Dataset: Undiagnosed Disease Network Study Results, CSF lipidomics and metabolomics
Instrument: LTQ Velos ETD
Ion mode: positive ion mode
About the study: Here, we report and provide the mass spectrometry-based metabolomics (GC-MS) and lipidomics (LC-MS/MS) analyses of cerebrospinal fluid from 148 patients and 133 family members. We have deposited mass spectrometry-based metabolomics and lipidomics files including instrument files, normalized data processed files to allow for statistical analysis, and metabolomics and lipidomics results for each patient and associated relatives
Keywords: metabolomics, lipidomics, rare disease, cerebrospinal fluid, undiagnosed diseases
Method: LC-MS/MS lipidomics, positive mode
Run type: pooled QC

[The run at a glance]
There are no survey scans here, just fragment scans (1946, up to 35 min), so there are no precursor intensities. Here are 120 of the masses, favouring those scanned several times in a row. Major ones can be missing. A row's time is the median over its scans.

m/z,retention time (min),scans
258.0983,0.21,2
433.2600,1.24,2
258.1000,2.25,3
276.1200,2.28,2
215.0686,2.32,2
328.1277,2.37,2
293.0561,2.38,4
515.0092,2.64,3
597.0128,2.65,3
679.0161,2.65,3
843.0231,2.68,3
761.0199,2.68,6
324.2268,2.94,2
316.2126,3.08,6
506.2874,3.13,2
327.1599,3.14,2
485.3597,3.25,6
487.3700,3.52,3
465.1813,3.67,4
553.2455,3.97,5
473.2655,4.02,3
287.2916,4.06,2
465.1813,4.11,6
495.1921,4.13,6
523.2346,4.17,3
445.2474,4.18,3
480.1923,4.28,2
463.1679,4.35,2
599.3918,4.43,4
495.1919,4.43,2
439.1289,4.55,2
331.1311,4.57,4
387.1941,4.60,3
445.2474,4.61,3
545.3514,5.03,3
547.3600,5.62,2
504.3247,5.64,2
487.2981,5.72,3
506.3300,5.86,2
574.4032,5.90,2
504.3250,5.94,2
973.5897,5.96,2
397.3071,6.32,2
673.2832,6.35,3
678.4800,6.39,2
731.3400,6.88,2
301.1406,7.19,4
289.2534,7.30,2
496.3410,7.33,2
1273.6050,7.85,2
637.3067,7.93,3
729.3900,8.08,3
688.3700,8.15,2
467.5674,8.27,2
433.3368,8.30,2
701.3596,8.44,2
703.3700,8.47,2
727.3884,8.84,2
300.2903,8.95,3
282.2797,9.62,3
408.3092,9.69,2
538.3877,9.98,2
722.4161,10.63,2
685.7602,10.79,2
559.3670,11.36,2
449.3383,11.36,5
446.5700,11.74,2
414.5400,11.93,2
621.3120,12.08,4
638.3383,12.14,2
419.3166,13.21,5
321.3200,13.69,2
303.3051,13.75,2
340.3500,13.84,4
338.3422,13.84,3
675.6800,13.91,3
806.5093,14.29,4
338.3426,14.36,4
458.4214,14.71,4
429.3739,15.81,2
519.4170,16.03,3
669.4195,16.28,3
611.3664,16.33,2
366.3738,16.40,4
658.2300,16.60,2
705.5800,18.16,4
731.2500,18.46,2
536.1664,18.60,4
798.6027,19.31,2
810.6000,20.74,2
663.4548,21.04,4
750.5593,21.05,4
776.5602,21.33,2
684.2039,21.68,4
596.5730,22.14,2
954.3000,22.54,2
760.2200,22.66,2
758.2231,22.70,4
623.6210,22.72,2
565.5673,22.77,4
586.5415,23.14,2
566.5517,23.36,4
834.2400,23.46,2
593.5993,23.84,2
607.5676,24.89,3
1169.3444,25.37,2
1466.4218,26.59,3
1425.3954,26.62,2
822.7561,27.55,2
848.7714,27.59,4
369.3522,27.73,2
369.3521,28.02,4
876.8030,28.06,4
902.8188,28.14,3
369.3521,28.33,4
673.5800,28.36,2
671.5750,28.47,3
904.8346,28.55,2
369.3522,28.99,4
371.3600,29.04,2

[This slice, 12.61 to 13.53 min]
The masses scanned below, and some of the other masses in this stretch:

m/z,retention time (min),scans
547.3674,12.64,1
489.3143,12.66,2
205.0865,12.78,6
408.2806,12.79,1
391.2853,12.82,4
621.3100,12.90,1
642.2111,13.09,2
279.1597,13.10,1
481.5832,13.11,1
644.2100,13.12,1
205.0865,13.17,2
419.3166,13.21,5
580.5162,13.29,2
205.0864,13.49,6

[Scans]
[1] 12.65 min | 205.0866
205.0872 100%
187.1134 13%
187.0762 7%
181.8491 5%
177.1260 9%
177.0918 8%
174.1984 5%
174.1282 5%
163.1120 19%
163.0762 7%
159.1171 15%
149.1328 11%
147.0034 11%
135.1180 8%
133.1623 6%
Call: Tentative composition C12H13O3+. This scan alone may not settle the call.

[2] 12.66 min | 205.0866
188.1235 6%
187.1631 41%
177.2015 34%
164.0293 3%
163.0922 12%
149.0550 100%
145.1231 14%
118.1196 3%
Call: Tentative composition C12H13O3+. This scan alone may not settle the call. Much of the strong signal is not assigned to this ion.

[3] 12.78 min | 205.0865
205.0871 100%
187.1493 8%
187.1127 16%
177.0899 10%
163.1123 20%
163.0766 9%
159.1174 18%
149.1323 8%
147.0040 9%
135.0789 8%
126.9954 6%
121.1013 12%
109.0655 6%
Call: Tentative composition C12H13O3+. This scan alone may not settle the call.

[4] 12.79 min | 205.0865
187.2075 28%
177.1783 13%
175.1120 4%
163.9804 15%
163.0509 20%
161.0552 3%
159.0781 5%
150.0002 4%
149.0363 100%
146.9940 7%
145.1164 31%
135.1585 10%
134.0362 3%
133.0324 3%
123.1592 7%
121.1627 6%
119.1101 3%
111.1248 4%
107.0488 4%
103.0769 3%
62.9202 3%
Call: Tentative composition C12H13O3+. This scan alone may not settle the call. Much of the strong signal is not assigned to this ion.

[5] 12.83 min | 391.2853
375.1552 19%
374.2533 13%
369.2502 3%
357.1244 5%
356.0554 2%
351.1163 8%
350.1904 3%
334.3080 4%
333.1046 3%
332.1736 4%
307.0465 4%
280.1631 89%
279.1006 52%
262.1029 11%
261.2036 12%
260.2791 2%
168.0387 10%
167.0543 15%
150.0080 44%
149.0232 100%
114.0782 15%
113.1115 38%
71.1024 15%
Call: Tentative composition C24H39O4+. Much of the strong signal is not assigned to this ion.

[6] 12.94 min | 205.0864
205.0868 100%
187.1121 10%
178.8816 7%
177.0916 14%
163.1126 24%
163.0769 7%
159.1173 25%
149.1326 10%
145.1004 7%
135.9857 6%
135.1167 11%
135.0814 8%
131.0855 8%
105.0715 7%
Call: Tentative composition C12H13O3+. This scan alone may not settle the call.

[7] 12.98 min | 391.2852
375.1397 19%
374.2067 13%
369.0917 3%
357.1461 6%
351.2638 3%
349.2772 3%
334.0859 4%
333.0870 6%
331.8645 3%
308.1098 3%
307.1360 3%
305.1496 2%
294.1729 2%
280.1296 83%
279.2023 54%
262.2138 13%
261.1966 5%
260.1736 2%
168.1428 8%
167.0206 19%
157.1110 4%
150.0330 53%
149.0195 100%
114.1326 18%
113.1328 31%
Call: C24H39O4+; most likely C24H38O4 as [M+H]+. No structure assigned. Much of the strong signal is not assigned to this ion.

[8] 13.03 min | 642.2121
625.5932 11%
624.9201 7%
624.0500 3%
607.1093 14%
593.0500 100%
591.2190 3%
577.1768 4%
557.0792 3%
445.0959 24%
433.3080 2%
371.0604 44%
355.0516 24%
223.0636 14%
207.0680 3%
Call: Reads as siloxane background ion. This scan alone may not settle the call.

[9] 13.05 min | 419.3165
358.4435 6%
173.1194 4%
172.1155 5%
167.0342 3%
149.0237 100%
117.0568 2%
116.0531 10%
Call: C26H43O4+; most likely C26H42O4 as [M+H]+. No structure assigned. Class: Benzene and substituted derivatives.
Fragment ions: 149.0237 C8H5O3+
Chance of each structure for C26H42O4 [M+H]+: Diisononyl phthalate, CC(C)CCCCCCOC(=O)c1ccccc1C(=O)OCCCCCCC(C)C 13%; Dinonyl phthalate, CCCCCCCCCOC(=O)c1ccccc1C(=O)OCCCCCCCCC 8%; Octyl decyl phthalate, CCCCCCCCCCOC(=O)c1ccccc1C(=O)OCCCCCCCC 7%; 1-O-heptyl 2-O-(9-methyldecyl) benzene-1,2-dicarboxylate, CCCCCCCOC(=O)c1ccccc1C(=O)OCCCCCCCCC(C)C 5%; bis(2-ethylheptyl) benzene-1,2-dicarboxylate, CCCCCC(CC)COC(=O)c1ccccc1C(=O)OCC(CC)CCCCC 5%; other 62%

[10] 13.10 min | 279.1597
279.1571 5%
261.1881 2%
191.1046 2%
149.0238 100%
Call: C16H23O4+; most likely C16H22O4 as [M+H]+. No structure assigned. Class: Benzene and substituted derivatives.
Fragment ions: 149.0238 C8H5O3+ (C8H18O lost); 279.1571 precursor
Chance of each structure for C16H22O4 [M+H]+: Dibutyl phthalate, CCCCOC(=O)c1ccccc1C(=O)OCCCC 27%; Diisobutyl phthalate, CC(C)COC(=O)c1ccccc1C(=O)OCC(C)C 7%; Octyl hydrogen phthalate, CCCCCCCCOC(=O)c1ccccc1C(=O)O 6%; other 60%

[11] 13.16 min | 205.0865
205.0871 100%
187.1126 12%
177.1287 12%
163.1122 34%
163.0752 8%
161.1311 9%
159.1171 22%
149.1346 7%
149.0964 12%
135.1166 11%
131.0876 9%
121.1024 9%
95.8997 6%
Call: Tentative composition C12H13O3+. This scan alone may not settle the call.

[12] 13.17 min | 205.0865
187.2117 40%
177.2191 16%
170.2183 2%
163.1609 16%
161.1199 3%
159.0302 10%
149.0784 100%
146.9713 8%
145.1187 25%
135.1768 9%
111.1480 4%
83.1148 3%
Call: Tentative composition C12H13O3+. This scan alone may not settle the call. Much of the strong signal is not assigned to this ion.

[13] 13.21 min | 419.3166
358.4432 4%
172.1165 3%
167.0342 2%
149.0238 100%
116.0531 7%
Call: C26H43O4+; most likely C26H42O4 as [M+H]+. No structure assigned. Class: Benzene and substituted derivatives.
Fragment ions: 149.0238 C8H5O3+
Chance of each structure for C26H42O4 [M+H]+: Diisononyl phthalate, CC(C)CCCCCCOC(=O)c1ccccc1C(=O)OCCCCCCC(C)C 13%; CCCCC(C)COC(=O)c1ccccc1C(=O)OCCC(C)CC(C)CCCC 10%; Dinonyl phthalate, CCCCCCCCCOC(=O)c1ccccc1C(=O)OCCCCCCCCC 8%; Octyl decyl phthalate, CCCCCCCCCCOC(=O)c1ccccc1C(=O)OCCCCCCCC 7%; 1-O-heptyl 2-O-(9-methyldecyl) benzene-1,2-dicarboxylate, CCCCCCCOC(=O)c1ccccc1C(=O)OCCCCCCCCC(C)C 5%; other 57%

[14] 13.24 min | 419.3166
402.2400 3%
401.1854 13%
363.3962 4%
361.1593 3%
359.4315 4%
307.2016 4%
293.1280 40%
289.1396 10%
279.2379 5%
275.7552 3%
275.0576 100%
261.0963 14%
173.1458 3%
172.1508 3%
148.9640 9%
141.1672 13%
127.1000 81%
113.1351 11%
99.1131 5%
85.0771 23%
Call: Tentative composition C26H43O4+. This scan alone may not settle the call. Much of the strong signal is not assigned to this ion.

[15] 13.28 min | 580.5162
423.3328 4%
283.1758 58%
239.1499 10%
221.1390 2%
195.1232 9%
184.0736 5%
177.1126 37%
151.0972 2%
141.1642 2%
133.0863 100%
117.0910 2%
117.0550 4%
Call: C32H70NO7+; most likely C32H66O7 as [M+NH4]+. No structure assigned. Class: Organooxygen compounds.
Fragment ions: 117.0550 C5H9O3+; 195.1232 C8H19O5+; 239.1499 C10H23O6+; 283.1758 C12H27O7+
Chance of each structure for C32H66O7 [M+NH4]+: CCCCCCCCCCOCCOCCOCCOCCOCCOCCOCCCCCCCCCC 28%; CCCCCCCCCCCCCCCCCCCCOCCOCCOCCOCCOCCOCCO (in silico) 6%; other 66%

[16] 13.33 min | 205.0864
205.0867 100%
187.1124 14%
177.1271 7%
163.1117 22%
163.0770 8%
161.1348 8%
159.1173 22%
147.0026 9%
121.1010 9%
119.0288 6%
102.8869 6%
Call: Tentative composition C12H13O3+. This scan alone may not settle the call.

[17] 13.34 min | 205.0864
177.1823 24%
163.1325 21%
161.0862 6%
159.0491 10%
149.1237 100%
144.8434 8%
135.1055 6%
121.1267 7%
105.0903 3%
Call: Composition C12H13O3+; not identified further. This scan alone may not settle the call. Much of the strong signal is not assigned to this ion.

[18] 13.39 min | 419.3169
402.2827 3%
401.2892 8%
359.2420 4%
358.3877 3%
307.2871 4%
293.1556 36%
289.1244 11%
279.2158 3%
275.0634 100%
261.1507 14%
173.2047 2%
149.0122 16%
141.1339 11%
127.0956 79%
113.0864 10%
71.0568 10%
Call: Composition C26H43O4+; not identified further. This scan alone may not settle the call. Much of the strong signal is not assigned to this ion.

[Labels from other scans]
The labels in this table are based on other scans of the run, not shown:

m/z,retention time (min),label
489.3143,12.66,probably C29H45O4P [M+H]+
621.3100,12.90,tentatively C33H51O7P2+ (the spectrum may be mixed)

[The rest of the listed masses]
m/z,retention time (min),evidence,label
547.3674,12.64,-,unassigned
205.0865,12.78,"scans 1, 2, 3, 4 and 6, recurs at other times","tentatively C12H13O3+ (perhaps background, or a peak's tail)"
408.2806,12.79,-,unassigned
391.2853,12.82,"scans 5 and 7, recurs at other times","probably C24H38O4 [M+H]+ (the spectrum may be mixed) (perhaps background, or a peak's tail)"
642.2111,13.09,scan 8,probably a siloxane background ion
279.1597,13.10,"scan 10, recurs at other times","probably C16H22O4 [M+H]+ (perhaps background, or a peak's tail)"
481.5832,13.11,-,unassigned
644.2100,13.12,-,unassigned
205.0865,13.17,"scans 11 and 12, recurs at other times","tentatively C12H13O3+ (perhaps background, or a peak's tail)"
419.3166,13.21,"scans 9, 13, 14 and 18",probably C26H42O4 [M+H]+
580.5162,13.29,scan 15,probably C32H66O7 [M+NH4]+
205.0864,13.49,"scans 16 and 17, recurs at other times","tentatively C12H13O3+ (perhaps background, or a peak's tail)"